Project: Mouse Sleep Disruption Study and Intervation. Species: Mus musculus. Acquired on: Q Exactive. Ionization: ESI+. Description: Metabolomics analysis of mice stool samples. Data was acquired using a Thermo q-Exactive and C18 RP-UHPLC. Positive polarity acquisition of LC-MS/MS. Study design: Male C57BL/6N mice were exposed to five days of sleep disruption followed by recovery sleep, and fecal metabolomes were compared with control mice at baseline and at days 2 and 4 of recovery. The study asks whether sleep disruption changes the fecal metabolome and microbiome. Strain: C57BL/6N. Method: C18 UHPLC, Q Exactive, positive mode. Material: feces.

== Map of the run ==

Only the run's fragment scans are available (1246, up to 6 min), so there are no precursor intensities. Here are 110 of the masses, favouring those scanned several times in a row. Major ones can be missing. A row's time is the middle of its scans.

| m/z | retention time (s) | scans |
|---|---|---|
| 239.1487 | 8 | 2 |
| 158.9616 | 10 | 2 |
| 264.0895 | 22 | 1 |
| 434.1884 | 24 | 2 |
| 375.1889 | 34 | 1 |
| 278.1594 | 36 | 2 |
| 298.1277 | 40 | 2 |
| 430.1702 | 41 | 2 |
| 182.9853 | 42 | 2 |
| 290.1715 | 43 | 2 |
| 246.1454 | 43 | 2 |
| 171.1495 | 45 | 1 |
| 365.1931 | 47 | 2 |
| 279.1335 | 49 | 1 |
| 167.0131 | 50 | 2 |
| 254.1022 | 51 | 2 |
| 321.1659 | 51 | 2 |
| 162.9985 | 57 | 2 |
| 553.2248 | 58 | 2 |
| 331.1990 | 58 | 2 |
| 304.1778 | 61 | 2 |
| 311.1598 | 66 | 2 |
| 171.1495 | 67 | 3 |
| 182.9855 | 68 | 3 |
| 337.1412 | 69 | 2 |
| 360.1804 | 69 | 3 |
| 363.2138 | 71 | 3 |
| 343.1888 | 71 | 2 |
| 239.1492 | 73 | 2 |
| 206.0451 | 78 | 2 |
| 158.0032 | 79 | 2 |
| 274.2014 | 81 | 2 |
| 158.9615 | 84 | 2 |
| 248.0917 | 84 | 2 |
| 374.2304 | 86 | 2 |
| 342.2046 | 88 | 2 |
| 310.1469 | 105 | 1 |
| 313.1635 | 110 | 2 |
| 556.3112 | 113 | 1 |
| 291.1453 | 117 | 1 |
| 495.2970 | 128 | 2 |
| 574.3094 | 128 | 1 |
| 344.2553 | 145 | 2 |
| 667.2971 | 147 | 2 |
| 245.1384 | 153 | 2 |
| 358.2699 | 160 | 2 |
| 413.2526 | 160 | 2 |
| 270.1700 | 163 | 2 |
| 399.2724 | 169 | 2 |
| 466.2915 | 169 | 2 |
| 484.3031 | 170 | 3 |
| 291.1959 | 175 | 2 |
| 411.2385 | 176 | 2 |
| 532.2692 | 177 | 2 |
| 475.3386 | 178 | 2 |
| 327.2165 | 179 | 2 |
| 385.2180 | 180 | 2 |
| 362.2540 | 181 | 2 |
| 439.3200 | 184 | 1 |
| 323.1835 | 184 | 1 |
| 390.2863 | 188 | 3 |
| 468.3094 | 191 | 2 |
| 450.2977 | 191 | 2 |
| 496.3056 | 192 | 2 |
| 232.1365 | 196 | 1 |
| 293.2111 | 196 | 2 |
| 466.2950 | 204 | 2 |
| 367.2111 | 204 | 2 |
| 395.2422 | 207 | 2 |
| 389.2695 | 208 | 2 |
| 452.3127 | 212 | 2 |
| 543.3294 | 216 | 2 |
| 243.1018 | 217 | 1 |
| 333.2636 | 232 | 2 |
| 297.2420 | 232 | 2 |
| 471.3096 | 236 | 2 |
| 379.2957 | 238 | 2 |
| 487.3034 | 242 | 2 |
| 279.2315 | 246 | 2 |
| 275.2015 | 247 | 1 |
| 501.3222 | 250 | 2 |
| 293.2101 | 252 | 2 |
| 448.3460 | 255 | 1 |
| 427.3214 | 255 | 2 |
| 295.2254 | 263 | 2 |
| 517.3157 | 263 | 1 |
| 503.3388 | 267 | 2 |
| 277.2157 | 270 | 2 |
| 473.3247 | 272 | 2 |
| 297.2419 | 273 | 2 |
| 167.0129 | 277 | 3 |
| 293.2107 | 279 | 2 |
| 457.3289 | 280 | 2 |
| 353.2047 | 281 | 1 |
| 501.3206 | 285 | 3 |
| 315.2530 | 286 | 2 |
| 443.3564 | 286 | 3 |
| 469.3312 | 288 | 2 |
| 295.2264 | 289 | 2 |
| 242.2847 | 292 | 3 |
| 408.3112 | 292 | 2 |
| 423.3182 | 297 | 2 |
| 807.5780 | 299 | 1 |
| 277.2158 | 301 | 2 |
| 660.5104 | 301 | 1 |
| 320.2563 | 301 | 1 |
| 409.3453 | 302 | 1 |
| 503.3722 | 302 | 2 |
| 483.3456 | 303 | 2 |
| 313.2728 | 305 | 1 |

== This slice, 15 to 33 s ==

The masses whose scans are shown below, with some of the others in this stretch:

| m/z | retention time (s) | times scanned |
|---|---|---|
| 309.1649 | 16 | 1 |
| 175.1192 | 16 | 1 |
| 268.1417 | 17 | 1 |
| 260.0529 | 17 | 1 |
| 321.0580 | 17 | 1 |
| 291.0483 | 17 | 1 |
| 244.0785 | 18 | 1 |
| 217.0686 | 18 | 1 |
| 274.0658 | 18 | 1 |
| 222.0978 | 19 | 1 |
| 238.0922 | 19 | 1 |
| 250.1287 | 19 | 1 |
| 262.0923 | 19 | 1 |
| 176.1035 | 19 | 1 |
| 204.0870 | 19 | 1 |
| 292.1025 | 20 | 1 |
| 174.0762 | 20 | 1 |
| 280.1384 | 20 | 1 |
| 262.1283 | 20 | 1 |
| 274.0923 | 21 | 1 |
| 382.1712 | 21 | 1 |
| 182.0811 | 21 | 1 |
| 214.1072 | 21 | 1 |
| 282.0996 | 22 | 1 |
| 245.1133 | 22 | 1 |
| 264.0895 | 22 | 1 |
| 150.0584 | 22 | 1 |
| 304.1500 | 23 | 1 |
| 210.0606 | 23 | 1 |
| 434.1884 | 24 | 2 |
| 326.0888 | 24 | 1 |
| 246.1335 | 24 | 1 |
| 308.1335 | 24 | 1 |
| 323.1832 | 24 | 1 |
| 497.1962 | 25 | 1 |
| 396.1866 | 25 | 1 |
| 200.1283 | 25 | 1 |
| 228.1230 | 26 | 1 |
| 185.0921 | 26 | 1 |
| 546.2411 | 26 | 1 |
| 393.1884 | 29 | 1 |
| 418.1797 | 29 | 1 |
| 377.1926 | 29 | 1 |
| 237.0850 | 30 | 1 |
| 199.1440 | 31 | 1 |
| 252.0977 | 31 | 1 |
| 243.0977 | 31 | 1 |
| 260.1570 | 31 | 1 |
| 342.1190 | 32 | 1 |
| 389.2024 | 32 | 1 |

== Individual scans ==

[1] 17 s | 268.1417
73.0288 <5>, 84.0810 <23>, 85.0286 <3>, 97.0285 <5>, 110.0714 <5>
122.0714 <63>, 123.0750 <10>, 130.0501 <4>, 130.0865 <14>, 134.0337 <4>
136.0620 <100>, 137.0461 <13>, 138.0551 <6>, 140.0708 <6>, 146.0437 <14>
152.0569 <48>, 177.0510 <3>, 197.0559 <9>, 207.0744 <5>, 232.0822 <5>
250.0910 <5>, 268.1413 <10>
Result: Best ion formula, uncertain: C11H18N5O3+. A better scan would help confirm this. Estimated probability 0.55.
Peak formulas, by exact mass:
  m/z 268.1413 C11H18N5O3+ precursor
  m/z 152.0569 C5H6N5O+ (C6H12O2 lost)
  m/z 140.0708 C7H10NO2+ (C4H8N4O lost)
  m/z 138.0551 C7H8NO2+ (C4H10N4O lost)
  m/z 137.0461 C5H5N4O+ (C6H13NO2 lost)
  m/z 136.0620 C5H6N5+ (C6H12O3 lost)
  m/z 130.0865 C6H12NO2+ (C5H6N4O lost)
  m/z 130.0501 C5H8NO3+ (C6H10N4 lost)
  m/z 122.0714 C6H8N3+ (C5H10N2O3 lost)
  m/z 110.0714 C5H8N3+ (C6H10N2O3 lost)
  m/z 97.0285 C5H5O2+ (C6H13N5O lost)
  m/z 84.0810 C5H10N+ (C6H8N4O3 lost)
  m/z 73.0288 C3H5O2+ (C8H13N5O lost)

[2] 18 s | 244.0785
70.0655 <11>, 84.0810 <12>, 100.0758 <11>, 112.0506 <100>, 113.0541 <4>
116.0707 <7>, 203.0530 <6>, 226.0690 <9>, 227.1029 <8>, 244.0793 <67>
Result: Likely formula C8H15NO6 ([M+Na]+, ion C8H15NNaO6+). Estimated probability 0.95. Likely class: Organooxygen compounds.
Peak formulas, by exact mass:
  m/z 244.0793 C8H15NNaO6+ precursor
  m/z 226.0690 C8H13NNaO5+ (H2O lost)
  m/z 203.0530 C6H12NaO6+ (C2H3N lost)
  m/z 116.0707 C5H10NO2+ (C3H5NaO4 lost)
  m/z 100.0758 C5H10NO+ (C3H5NaO5 lost)
  m/z 84.0810 C5H10N+ (C3H5NaO6 lost)
  m/z 70.0655 C4H8N+ (C4H7NaO6 lost)
Possible structures for C8H15NO6 [M+Na]+ (probability):
  N-acetylglucosamine, CC(=O)NC1C(O)OC(CO)C(O)C1O 0.47
  N-Acetyl-D-Mannosamine, CC(=O)NC(C=O)C(O)C(O)C(O)CO 0.07
  CN(C=O)C1C(O)OC(CO)C(O)C1O 0.07
  something else 0.39

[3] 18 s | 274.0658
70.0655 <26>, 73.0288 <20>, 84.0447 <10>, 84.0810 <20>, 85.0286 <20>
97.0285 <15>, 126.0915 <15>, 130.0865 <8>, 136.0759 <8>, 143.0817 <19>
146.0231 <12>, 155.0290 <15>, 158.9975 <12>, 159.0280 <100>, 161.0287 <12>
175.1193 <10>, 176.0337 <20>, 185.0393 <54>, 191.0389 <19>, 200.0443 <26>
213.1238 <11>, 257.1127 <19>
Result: By mass alone: 85.0286 C4H5O2+, 84.0447 C4H6NO+, 73.0288 C3H5O2+, 70.0655 C4H8N+. Possible markers: 70.0655 (proline immonium). Formula: undetermined. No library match.

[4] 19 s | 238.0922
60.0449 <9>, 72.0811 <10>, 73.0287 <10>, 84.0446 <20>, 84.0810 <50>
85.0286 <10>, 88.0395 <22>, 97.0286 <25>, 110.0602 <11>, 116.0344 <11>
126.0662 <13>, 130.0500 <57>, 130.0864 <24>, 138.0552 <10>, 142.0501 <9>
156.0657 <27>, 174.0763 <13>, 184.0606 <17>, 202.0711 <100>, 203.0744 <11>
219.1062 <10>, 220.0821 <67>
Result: Composition C8H16NO7+; not identified further. Estimated probability 1.00.
Peak formulas, by exact mass:
  m/z 220.0821 C8H14NO6+ (H2O lost)
  m/z 202.0711 C8H12NO5+ (2 H2O lost)
  m/z 184.0606 C8H10NO4+ (3 H2O lost)
  m/z 174.0763 C7H12NO4+ (CH2O2 + H2O lost)
  m/z 156.0657 C7H10NO3+
  m/z 142.0501 C6H8NO3+
  m/z 138.0552 C7H8NO2+
  m/z 130.0864 C6H12NO2+ (C2H4O5 lost)
  m/z 130.0500 C5H8NO3+ (C3H8O4 lost)
  m/z 116.0344 C4H6NO3+ (C4H10O4 lost)
  m/z 110.0602 C6H8NO+
  m/z 97.0286 C5H5O2+
  m/z 88.0395 C3H6NO2+ (C5H10O5 lost)
  m/z 85.0286 C4H5O2+ (C4H11NO5 lost)
  m/z 84.0810 C5H10N+ (C3H6O7 lost)
  m/z 84.0446 C4H6NO+ (C4H10O6 lost)
  m/z 73.0287 C3H5O2+ (C5H11NO5 lost)
  m/z 72.0811 C4H10N+ (C4H6O7 lost)
  m/z 60.0449 C2H6NO+ (C6H10O6 lost)

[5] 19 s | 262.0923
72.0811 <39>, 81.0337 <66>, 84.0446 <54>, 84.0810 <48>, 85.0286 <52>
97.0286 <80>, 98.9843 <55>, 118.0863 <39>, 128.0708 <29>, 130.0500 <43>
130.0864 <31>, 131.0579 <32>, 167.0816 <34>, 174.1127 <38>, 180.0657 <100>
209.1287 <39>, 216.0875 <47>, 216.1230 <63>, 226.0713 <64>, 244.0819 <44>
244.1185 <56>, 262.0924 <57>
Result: Composition C10H16NO7+; not identified further. Estimated probability 0.94.
Peak formulas, by exact mass:
  m/z 262.0924 C10H16NO7+ precursor
  m/z 244.0819 C10H14NO6+ (H2O lost)
  m/z 226.0713 C10H12NO5+ (2 H2O lost)
  m/z 216.0875 C9H14NO5+ (CH2O2 lost)
  m/z 180.0657 C9H10NO3+
  m/z 174.1127 C8H16NO3+ (C2O4 lost)
  m/z 130.0864 C6H12NO2+ (C4H4O5 lost)
  m/z 130.0500 C5H8NO3+ (C5H8O4 lost)
  m/z 128.0708 C6H10NO2+ (C4H6O5 lost)
  m/z 118.0863 C5H12NO2+ (C5H4O5 lost)
  m/z 97.0286 C5H5O2+ (C5H11NO5 lost)
  m/z 85.0286 C4H5O2+ (C6H11NO5 lost)
  m/z 84.0810 C5H10N+ (C5H6O7 lost)
  m/z 84.0446 C4H6NO+ (C6H10O6 lost)
  m/z 81.0337 C5H5O+ (C5H11NO6 lost)
  m/z 72.0811 C4H10N+ (C6H6O7 lost)

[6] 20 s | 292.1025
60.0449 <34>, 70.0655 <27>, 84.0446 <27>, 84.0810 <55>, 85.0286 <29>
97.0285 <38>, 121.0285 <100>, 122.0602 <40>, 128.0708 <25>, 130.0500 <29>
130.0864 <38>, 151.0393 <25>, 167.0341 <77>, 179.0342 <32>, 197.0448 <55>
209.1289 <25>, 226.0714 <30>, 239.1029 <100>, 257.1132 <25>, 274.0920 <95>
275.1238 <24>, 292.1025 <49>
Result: Composition C11H18NO8+; not identified further. Estimated probability 0.93.
Peak formulas, by exact mass:
  m/z 292.1025 C11H18NO8+ precursor
  m/z 274.0920 C11H16NO7+ (H2O lost)
  m/z 226.0714 C10H12NO5+
  m/z 197.0448 C9H9O5+
  m/z 179.0342 C9H7O4+
  m/z 167.0341 C8H7O4+
  m/z 151.0393 C8H7O3+
  m/z 130.0864 C6H12NO2+ (C5H6O6 lost)
  m/z 130.0500 C5H8NO3+ (C6H10O5 lost)
  m/z 128.0708 C6H10NO2+ (C5H8O6 lost)
  m/z 122.0602 C7H8NO+ (C4H10O7 lost)
  m/z 121.0285 C7H5O2+
  m/z 97.0285 C5H5O2+ (C6H13NO6 lost)
  m/z 85.0286 C4H5O2+
  m/z 84.0810 C5H10N+
  m/z 84.0446 C4H6NO+
  m/z 70.0655 C4H8N+
  m/z 60.0449 C2H6NO+

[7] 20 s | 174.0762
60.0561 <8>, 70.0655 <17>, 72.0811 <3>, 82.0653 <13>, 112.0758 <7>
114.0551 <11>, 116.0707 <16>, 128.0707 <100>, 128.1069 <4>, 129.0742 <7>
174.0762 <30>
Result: Level 3: related to the [M+H]+ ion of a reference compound, CCC(NC(C)C(=O)O)C(=O)O, with -H2 (-2.0157 Da). That gives C7H11NO4 ([M+H]+). The formula is firmer than the structure.
Peak formulas, by exact mass:
  m/z 174.0762 C7H12NO4+ precursor
  m/z 128.0707 C6H10NO2+ (CH2O2 lost)
  m/z 116.0707 C5H10NO2+ (C2H2O2 lost)
  m/z 114.0551 C5H8NO2+ (C2H4O2 lost)
  m/z 82.0653 C5H8N+ (C2H4O4 lost)
  m/z 70.0655 C4H8N+ (C3H4O4 lost)

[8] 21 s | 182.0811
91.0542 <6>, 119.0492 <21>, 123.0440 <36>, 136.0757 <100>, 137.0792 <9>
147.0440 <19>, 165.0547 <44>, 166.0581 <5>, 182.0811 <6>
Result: Putatively Tyrosine (C9H11NO3, [M+H]+): O=C(O)C(N)Cc1ccc(O)cc1.
Peak formulas, by exact mass:
  m/z 182.0811 C9H12NO3+ precursor
  m/z 165.0547 C9H9O3+ (NH3 lost)
  m/z 147.0440 C9H7O2+ (H2O + NH3 lost)
  m/z 136.0757 C8H10NO+ (CH2O2 lost)
  m/z 123.0440 C7H7O2+ (C2H5NO lost)
  m/z 119.0492 C8H7O+ (CH5NO2 lost)
  m/z 91.0542 C7H7+ (C2H5NO3 lost)

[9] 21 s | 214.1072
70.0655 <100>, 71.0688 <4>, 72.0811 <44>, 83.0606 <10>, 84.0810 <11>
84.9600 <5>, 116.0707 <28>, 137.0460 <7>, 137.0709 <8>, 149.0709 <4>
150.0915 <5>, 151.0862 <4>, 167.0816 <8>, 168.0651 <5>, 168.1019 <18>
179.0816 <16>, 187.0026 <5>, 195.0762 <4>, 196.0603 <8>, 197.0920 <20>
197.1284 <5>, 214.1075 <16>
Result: Likely formula C10H15NO4 ([M+H]+, ion C10H16NO4+). Estimated probability 0.94.
Peak formulas, by exact mass:
  m/z 214.1075 C10H16NO4+ precursor
  m/z 168.1019 C9H14NO2+ (CH2O2 lost)
  m/z 168.0651 C8H10NO3+ (C2H6O lost)
  m/z 150.0915 C9H12NO+ (CH2O2 + H2O lost)
  m/z 116.0707 C5H10NO2+ (C5H6O2 lost)
  m/z 84.0810 C5H10N+ (C5H6O4 lost)
  m/z 72.0811 C4H10N+ (C6H6O4 lost)
  m/z 70.0655 C4H8N+ (C6H8O4 lost)

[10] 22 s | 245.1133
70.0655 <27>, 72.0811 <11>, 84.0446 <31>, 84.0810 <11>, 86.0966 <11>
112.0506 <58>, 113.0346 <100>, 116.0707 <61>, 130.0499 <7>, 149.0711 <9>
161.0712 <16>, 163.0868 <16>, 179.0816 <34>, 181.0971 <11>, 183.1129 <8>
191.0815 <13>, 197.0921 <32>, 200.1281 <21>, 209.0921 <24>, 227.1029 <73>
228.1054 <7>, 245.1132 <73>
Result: Composition C10H17N2O5+; not identified further. Estimated probability 1.00.
Peak formulas, by exact mass:
  m/z 245.1132 C10H17N2O5+ precursor
  m/z 227.1029 C10H15N2O4+ (H2O lost)
  m/z 209.0921 C10H13N2O3+ (2 H2O lost)
  m/z 197.0921 C9H13N2O3+ (CH4O2 lost)
  m/z 191.0815 C10H11N2O2+ (3 H2O lost)
  m/z 183.1129 C9H15N2O2+ (CH2O3 lost)
  m/z 181.0971 C9H13N2O2+ (CH2O2 + H2O lost)
  m/z 179.0816 C9H11N2O2+
  m/z 163.0868 C9H11N2O+
  m/z 161.0712 C9H9N2O+
  m/z 149.0711 C8H9N2O+
  m/z 130.0499 C5H8NO3+ (C5H9NO2 lost)
  m/z 116.0707 C5H10NO2+ (C5H7NO3 lost)
  m/z 113.0346 C4H5N2O2+ (C6H12O3 lost)
  m/z 86.0966 C5H12N+ (C5H5NO5 lost)
  m/z 84.0810 C5H10N+ (C5H7NO5 lost)
  m/z 84.0446 C4H6NO+ (C6H11NO4 lost)
  m/z 72.0811 C4H10N+ (C6H7NO5 lost)
  m/z 70.0655 C4H8N+ (C6H9NO5 lost)

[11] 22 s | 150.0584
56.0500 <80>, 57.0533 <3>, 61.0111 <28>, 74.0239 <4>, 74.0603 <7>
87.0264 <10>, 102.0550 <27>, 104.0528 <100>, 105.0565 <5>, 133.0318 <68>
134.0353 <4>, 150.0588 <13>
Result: Neutral formula C5H11NO2S ([M+H]+); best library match Methionine, SMILES CSCCC(N)C(=O)O.
Peak formulas, by exact mass:
  m/z 150.0588 C5H12NO2S+ precursor
  m/z 133.0318 C5H9O2S+ (NH3 lost)
  m/z 104.0528 C4H10NS+ (CH2O2 lost)
  m/z 102.0550 C4H8NO2+ (CH4S lost)
  m/z 87.0264 C4H7S+ (CH5NO2 lost)
  m/z 74.0603 C3H8NO+ (C2H4OS lost)
  m/z 74.0239 C2H4NO2+ (C3H8S lost)
  m/z 61.0111 C2H5S+ (C3H7NO2 lost)
  m/z 56.0500 C3H6N+ (C2H6O2S lost)

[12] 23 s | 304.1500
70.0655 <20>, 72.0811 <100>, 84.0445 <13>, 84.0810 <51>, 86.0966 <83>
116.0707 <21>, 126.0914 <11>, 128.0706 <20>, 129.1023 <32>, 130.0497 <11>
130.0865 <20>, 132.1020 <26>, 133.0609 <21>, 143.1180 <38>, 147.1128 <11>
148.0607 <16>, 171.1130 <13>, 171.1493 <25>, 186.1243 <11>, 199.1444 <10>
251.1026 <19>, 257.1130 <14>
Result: Likely formula C12H21N3O6 ([M+H]+, ion C12H22N3O6+). Estimated probability 0.97.
Peak formulas, by exact mass:
  m/z 257.1130 C11H17N2O5+ (CH5NO lost)
  m/z 251.1026 C12H15N2O4+ (2 H2O + NH3 lost)
  m/z 199.1444 C10H19N2O2+ (C2H3NO4 lost)
  m/z 186.1243 C8H16N3O2+ (C4H6O4 lost)
  m/z 171.1493 C9H19N2O+ (C3H3NO5 lost)
  m/z 171.1130 C8H15N2O2+ (C4H7NO4 lost)
  m/z 148.0607 C5H10NO4+ (C7H12N2O2 lost)
  m/z 147.1128 C6H15N2O2+ (C6H7NO4 lost)
  m/z 143.1180 C7H15N2O+ (C5H7NO5 lost)
  m/z 133.0609 C4H9N2O3+ (C8H13NO3 lost)
  m/z 132.1020 C6H14NO2+ (C6H8N2O4 lost)
  m/z 130.0865 C6H12NO2+ (C6H10N2O4 lost)
  m/z 130.0497 C5H8NO3+ (C7H14N2O3 lost)
  m/z 129.1023 C6H13N2O+ (C6H9NO5 lost)
  m/z 128.0706 C6H10NO2+ (C6H12N2O4 lost)
  m/z 126.0914 C7H12NO+ (C5H10N2O5 lost)
  m/z 116.0707 C5H10NO2+ (C7H12N2O4 lost)
  m/z 86.0966 C5H12N+
  m/z 84.0810 C5H10N+
  m/z 84.0445 C4H6NO+
  m/z 72.0811 C4H10N+
  m/z 70.0655 C4H8N+

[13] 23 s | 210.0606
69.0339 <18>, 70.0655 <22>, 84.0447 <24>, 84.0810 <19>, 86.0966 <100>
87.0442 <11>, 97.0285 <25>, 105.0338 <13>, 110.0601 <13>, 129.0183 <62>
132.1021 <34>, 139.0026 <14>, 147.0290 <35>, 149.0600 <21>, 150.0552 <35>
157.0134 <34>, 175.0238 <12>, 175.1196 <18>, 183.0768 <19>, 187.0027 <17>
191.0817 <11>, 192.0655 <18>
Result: Best ion formula, uncertain: C6H12NO7+. Estimated probability 0.84.
Peak formulas, by exact mass:
  m/z 175.0238 C6H7O6+ (H2O + NH3 lost)
  m/z 157.0134 C6H5O5+ (2 H2O + NH3 lost)
  m/z 147.0290 C5H7O5+ (CH5NO2 lost)
  m/z 129.0183 C5H5O4+
  m/z 97.0285 C5H5O2+
  m/z 87.0442 C4H7O2+ (C2H5NO5 lost)
  m/z 84.0447 C4H6NO+ (C2H6O6 lost)
  m/z 70.0655 C4H8N+ (C2H4O7 lost)
  m/z 69.0339 C4H5O+ (C2H7NO6 lost)

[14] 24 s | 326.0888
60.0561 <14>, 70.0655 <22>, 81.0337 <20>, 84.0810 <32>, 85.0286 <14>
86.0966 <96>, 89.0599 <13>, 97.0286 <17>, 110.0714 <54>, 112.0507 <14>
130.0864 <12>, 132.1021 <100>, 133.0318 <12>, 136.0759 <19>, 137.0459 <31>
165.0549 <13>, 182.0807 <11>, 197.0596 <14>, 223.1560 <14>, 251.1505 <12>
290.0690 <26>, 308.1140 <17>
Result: Neutral losses: 2 H2O to 290.0690. By mass alone: 89.0599 C4H9O2+, 86.0966 C5H12N+, 85.0286 C4H5O2+, 84.0810 C5H10N+, 70.0655 C4H8N+. Possible markers: 86.0966 (leucine or isoleucine immonium), 84.0810 (lysine or pipecolate immonium), 70.0655 (proline immonium). Formula: undetermined. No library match.

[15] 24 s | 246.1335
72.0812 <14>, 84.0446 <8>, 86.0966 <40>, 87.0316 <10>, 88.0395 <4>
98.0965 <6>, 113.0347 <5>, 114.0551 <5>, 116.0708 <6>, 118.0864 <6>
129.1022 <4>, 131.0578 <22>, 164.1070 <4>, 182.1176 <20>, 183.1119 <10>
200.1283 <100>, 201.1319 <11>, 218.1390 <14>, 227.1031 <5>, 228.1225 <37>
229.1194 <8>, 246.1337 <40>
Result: Composition C11H20NO5+; not identified further. Estimated probability 1.00.
Peak formulas, by exact mass:
  m/z 246.1337 C11H20NO5+ precursor
  m/z 228.1225 C11H18NO4+ (H2O lost)
  m/z 218.1390 C10H20NO4+ (CO lost)
  m/z 200.1283 C10H18NO3+ (CH2O2 lost)
  m/z 182.1176 C10H16NO2+ (CH2O2 + H2O lost)
  m/z 164.1070 C10H14NO+
  m/z 118.0864 C5H12NO2+ (C6H8O3 lost)
  m/z 116.0708 C5H10NO2+ (C6H10O3 lost)
  m/z 114.0551 C5H8NO2+ (C6H12O3 lost)
  m/z 98.0965 C6H12N+ (C5H8O5 lost)
  m/z 88.0395 C3H6NO2+ (C8H14O3 lost)
  m/z 86.0966 C5H12N+ (C6H8O5 lost)
  m/z 84.0446 C4H6NO+ (C7H14O4 lost)
  m/z 72.0812 C4H10N+ (C7H10O5 lost)

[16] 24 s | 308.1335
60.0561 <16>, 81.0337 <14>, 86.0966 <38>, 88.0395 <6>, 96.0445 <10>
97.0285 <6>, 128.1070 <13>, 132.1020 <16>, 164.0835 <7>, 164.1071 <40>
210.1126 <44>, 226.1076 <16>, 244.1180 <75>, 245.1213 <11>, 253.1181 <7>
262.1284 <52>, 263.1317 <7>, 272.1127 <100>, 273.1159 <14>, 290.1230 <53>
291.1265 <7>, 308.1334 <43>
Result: Likely formula C12H21NO8 ([M+H]+, ion C12H22NO8+). Estimated probability 0.95. Likely class: Carboxylic acids and derivatives.
Peak formulas, by exact mass:
  m/z 308.1334 C12H22NO8+ precursor
  m/z 290.1230 C12H20NO7+ (H2O lost)
  m/z 272.1127 C12H18NO6+ (2 H2O lost)
  m/z 262.1284 C11H20NO6+ (CH2O2 lost)
  m/z 244.1180 C11H18NO5+ (CH2O2 + H2O lost)
  m/z 226.1076 C11H16NO4+
  m/z 210.1126 C11H16NO3+
  m/z 164.1071 C10H14NO+
  m/z 132.1020 C6H14NO2+ (C6H8O6 lost)
  m/z 128.1070 C7H14NO+ (C5H8O7 lost)
  m/z 97.0285 C5H5O2+
  m/z 96.0445 C5H6NO+
  m/z 88.0395 C3H6NO2+
  m/z 86.0966 C5H12N+
  m/z 81.0337 C5H5O+
Possible structures for C12H21NO8 [M+H]+ (probability):
  CC(C)CC(NC(=O)C1OC(O)C(O)C(O)C1O)C(=O)O (in silico) 0.10
  something else 0.90

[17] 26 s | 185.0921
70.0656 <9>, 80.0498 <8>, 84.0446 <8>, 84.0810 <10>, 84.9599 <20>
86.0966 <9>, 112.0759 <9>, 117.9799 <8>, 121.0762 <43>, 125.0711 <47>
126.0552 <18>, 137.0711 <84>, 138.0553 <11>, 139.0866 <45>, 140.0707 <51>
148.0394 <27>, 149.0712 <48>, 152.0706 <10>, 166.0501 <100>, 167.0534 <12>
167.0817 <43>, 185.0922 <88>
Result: Composition C8H13N2O3+; not identified further. Estimated probability 0.98.
Peak formulas, by exact mass:
  m/z 185.0922 C8H13N2O3+ precursor
  m/z 167.0817 C8H11N2O2+ (H2O lost)
  m/z 149.0712 C8H9N2O+ (2 H2O lost)
  m/z 140.0707 C7H10NO2+ (CH3NO lost)
  m/z 139.0866 C7H11N2O+ (CH2O2 lost)
  m/z 138.0553 C7H8NO2+ (CH5NO lost)
  m/z 137.0711 C7H9N2O+ (CH4O2 lost)
  m/z 126.0552 C6H8NO2+ (C2H5NO lost)
  m/z 125.0711 C6H9N2O+ (C2H4O2 lost)
  m/z 121.0762 C7H9N2+ (CH2O2 + H2O lost)
  m/z 112.0759 C6H10NO+ (C2H3NO2 lost)
  m/z 86.0966 C5H12N+ (C3HNO3 lost)
  m/z 84.0810 C5H10N+ (C3H3NO3 lost)
  m/z 84.0446 C4H6NO+ (C4H7NO2 lost)
  m/z 80.0498 C5H6N+ (C3H7NO3 lost)
  m/z 70.0656 C4H8N+ (C4H5NO3 lost)

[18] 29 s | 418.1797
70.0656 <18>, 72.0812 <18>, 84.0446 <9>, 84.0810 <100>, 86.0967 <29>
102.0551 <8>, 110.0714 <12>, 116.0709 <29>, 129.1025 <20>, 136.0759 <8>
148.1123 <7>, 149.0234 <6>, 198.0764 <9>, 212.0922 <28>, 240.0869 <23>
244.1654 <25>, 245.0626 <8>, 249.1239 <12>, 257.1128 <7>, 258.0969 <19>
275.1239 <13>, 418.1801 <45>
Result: Likely formula C17H27N3O9 ([M+H]+, ion C17H28N3O9+). Estimated probability 0.95.
Peak formulas, by exact mass:
  m/z 418.1801 C17H28N3O9+ precursor
  m/z 275.1239 C11H19N2O6+ (C6H9NO3 lost)
  m/z 258.0969 C11H16NO6+ (C6H12N2O3 lost)
  m/z 257.1128 C11H17N2O5+ (C6H11NO4 lost)
  m/z 249.1239 C13H17N2O3+ (C4H11NO6 lost)
  m/z 245.0626 C5H13N2O9+ (C12H15N lost)
  m/z 244.1654 C11H22N3O3+ (C6H6O6 lost)
  m/z 240.0869 C11H14NO5+ (C6H14N2O4 lost)
  m/z 212.0922 C10H14NO4+
  m/z 198.0764 C9H12NO4+
  m/z 149.0234 C8H5O3+
  m/z 148.1123 C10H14N+
  m/z 136.0759 C8H10NO+
  m/z 129.1025 C6H13N2O+
  m/z 116.0709 C5H10NO2+
  m/z 110.0714 C5H8N3+
  m/z 102.0551 C4H8NO2+
  m/z 86.0967 C5H12N+
  m/z 84.0810 C5H10N+
  m/z 84.0446 C4H6NO+
  m/z 72.0812 C4H10N+
  m/z 70.0656 C4H8N+

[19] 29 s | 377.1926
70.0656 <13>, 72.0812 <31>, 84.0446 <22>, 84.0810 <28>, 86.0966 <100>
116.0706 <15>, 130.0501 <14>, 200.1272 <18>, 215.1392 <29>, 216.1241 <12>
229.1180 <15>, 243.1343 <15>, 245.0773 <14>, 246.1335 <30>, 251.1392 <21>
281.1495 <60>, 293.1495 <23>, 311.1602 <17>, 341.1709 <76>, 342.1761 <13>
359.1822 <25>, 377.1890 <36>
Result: Best ion formula, uncertain: C16H29N2O8+. A better scan would help confirm this. Estimated probability 0.70.
Peak formulas, by exact mass:
  m/z 377.1890 C16H29N2O8+ precursor
  m/z 359.1822 C16H27N2O7+ (H2O lost)
  m/z 341.1709 C16H25N2O6+ (2 H2O lost)
  m/z 311.1602 C15H23N2O5+
  m/z 293.1495 C15H21N2O4+
  m/z 281.1495 C14H21N2O4+
  m/z 251.1392 C13H19N2O3+
  m/z 246.1335 C11H20NO5+ (C5H9NO3 lost)
  m/z 245.0773 C9H13N2O6+ (C7H16O2 lost)
  m/z 243.1343 C11H19N2O4+ (C5H10O4 lost)
  m/z 229.1180 C10H17N2O4+ (C6H12O4 lost)
  m/z 216.1241 C10H18NO4+ (C6H11NO4 lost)
  m/z 215.1392 C10H19N2O3+ (C6H10O5 lost)
  m/z 200.1272 C10H18NO3+ (C6H11NO5 lost)
  m/z 130.0501 C5H8NO3+
  m/z 116.0706 C5H10NO2+
  m/z 86.0966 C5H12N+
  m/z 84.0810 C5H10N+
  m/z 84.0446 C4H6NO+
  m/z 72.0812 C4H10N+
  m/z 70.0656 C4H8N+

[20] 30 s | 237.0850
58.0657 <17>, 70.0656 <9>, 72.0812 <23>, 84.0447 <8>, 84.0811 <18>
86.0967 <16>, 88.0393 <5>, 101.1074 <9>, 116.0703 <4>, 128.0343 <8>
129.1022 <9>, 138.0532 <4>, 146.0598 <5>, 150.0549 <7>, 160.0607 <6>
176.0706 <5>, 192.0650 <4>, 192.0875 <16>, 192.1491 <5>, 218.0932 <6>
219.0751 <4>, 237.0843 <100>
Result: Best ion formula, uncertain: C9H14N2NaO4+. Estimated probability 0.70.
Peak formulas, by exact mass:
  m/z 237.0843 C9H14N2NaO4+ precursor
  m/z 219.0751 C9H12N2NaO3+ (H2O lost)
  m/z 160.0607 C6H10NO4+ (C3H4NNa lost)
  m/z 150.0549 C8H8NO2+
  m/z 146.0598 C9H8NO+
  m/z 138.0532 C5H9NNaO2+ (C4H5NO2 lost)
  m/z 129.1022 C6H13N2O+ (C3HNaO3 lost)
  m/z 128.0343 C5H6NO3+ (C4H8NNaO lost)
  m/z 116.0703 C5H10NO2+ (C4H4NNaO2 lost)
  m/z 101.1074 C5H13N2+ (C4HNaO4 lost)
  m/z 88.0393 C3H6NO2+ (C6H8NNaO2 lost)
  m/z 86.0967 C5H12N+ (C4H2NNaO4 lost)
  m/z 84.0811 C5H10N+ (C4H4NNaO4 lost)
  m/z 84.0447 C4H6NO+ (C5H8NNaO3 lost)
  m/z 72.0812 C4H10N+ (C5H4NNaO4 lost)
  m/z 70.0656 C4H8N+ (C5H6NNaO4 lost)
  m/z 58.0657 C3H8N+ (C6H6NNaO4 lost)

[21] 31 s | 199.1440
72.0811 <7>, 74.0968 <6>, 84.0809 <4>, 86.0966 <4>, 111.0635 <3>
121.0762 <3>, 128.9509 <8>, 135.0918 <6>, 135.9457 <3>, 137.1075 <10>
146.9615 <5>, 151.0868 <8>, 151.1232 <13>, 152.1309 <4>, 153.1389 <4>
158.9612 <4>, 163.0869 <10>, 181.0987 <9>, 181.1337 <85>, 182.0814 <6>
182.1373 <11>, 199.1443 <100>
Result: Likely formula C10H18N2O2 ([M+H]+, ion C10H19N2O2+). Estimated probability 0.82.
Peak formulas, by exact mass:
  m/z 199.1443 C10H19N2O2+ precursor
  m/z 181.1337 C10H17N2O+ (H2O lost)
  m/z 153.1389 C9H17N2+ (CH2O2 lost)
  m/z 151.1232 C9H15N2+ (CH4O2 lost)
  m/z 151.0868 C8H11N2O+
  m/z 137.1075 C8H13N2+ (C2H6O2 lost)
  m/z 135.0918 C8H11N2+
  m/z 86.0966 C5H12N+ (C5H7NO2 lost)
  m/z 84.0809 C5H10N+ (C5H9NO2 lost)
  m/z 74.0968 C4H12N+ (C6H7NO2 lost)
  m/z 72.0811 C4H10N+ (C6H9NO2 lost)

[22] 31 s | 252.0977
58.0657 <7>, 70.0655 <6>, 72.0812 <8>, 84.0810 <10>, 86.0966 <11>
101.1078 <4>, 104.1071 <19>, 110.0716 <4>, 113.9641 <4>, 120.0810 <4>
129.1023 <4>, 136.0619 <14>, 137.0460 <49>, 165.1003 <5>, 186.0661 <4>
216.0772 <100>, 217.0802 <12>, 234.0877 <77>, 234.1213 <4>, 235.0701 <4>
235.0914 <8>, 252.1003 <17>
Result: Best ion formula, uncertain: C11H14N3O4+. Estimated probability 0.62.
Peak formulas, by exact mass:
  m/z 252.1003 C11H14N3O4+ precursor
  m/z 235.0701 C11H11N2O4+ (NH3 lost)
  m/z 234.0877 C11H12N3O3+ (H2O lost)
  m/z 216.0772 C11H10N3O2+ (2 H2O lost)
  m/z 186.0661 C10H8N3O+
  m/z 120.0810 C8H10N+ (C3H4N2O4 lost)
  m/z 84.0810 C5H10N+ (C6H4N2O4 lost)
  m/z 72.0812 C4H10N+ (C7H4N2O4 lost)
  m/z 70.0655 C4H8N+ (C7H6N2O4 lost)
  m/z 58.0657 C3H8N+ (C8H6N2O4 lost)

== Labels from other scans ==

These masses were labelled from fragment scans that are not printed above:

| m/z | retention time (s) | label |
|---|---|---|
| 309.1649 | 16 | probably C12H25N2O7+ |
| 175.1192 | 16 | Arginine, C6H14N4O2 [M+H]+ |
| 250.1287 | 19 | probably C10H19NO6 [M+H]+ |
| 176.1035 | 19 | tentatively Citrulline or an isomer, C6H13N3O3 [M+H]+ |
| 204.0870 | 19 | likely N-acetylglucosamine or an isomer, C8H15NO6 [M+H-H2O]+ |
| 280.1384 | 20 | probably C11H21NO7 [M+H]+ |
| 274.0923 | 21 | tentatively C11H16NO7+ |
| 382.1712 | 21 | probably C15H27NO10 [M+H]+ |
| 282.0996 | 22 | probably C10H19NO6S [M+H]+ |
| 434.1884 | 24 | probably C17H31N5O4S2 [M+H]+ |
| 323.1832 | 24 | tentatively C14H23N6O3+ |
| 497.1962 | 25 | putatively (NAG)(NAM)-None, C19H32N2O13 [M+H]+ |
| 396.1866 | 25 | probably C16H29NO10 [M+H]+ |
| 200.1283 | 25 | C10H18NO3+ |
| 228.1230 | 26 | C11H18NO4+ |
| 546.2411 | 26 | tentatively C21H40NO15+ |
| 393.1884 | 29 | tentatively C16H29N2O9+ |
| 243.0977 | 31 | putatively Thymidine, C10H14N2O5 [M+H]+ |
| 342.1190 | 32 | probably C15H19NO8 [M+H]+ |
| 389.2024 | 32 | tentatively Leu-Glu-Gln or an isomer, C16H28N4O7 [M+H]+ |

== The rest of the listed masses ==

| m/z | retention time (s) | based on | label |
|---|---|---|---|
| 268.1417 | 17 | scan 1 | tentatively C11H18N5O3+ |
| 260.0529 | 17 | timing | probably [M+K]+ of the molecule that gives 244.0785 (C8H15NO6) |
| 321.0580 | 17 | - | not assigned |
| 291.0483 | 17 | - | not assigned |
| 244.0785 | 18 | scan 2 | probably C8H15NO6 [M+Na]+ |
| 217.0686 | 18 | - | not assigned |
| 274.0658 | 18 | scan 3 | not assigned |
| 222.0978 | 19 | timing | probably [M+H]+ of the molecule that gives 204.0870 (likely N-acetylglucosamine or an isomer) |
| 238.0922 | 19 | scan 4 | C8H16NO7+ |
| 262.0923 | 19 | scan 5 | C10H16NO7+ |
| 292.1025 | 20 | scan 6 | C11H18NO8+ |
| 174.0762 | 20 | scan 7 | probably C7H11NO4 [M+H]+ |
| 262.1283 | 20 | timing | probably [M+H-H2O]+ of the molecule that gives 280.1384 (C11H21NO7) |
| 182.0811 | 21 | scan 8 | putatively Tyrosine, C9H11NO3 [M+H]+ |
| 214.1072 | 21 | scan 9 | probably C10H15NO4 [M+H]+ |
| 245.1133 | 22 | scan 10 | C10H17N2O5+ |
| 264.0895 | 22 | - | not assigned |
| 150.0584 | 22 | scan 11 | putatively Methionine, C5H11NO2S [M+H]+ |
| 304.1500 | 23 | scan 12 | probably C12H21N3O6 [M+H]+ |
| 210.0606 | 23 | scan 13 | tentatively C6H12NO7+ |
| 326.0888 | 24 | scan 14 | not assigned |
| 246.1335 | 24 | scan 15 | C11H20NO5+ |
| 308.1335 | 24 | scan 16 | probably C12H21NO8 [M+H]+ |
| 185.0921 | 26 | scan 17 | C8H13N2O3+ |
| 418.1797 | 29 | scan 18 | probably C17H27N3O9 [M+H]+ |
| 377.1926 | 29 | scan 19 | tentatively C16H29N2O8+ |
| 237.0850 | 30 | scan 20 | tentatively C9H14N2NaO4+ |
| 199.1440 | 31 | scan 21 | probably C10H18N2O2 [M+H]+ |
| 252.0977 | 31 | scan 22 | tentatively C11H14N3O4+ |
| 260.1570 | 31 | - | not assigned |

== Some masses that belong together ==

- At 18 s, 2 masses probably come from one molecule, C8H15NO6: 244.0785 [M+Na]+ and 260.0529 [M+K]+.
- At 19 s, 2 masses probably come from one molecule, likely N-acetylglucosamine or an isomer (C8H15NO6): 204.0870 [M+H-H2O]+ and 222.0978 [M+H]+.
- At 20 s, 2 masses probably come from one molecule, C11H21NO7: 280.1384 [M+H]+ and 262.1283 [M+H-H2O]+.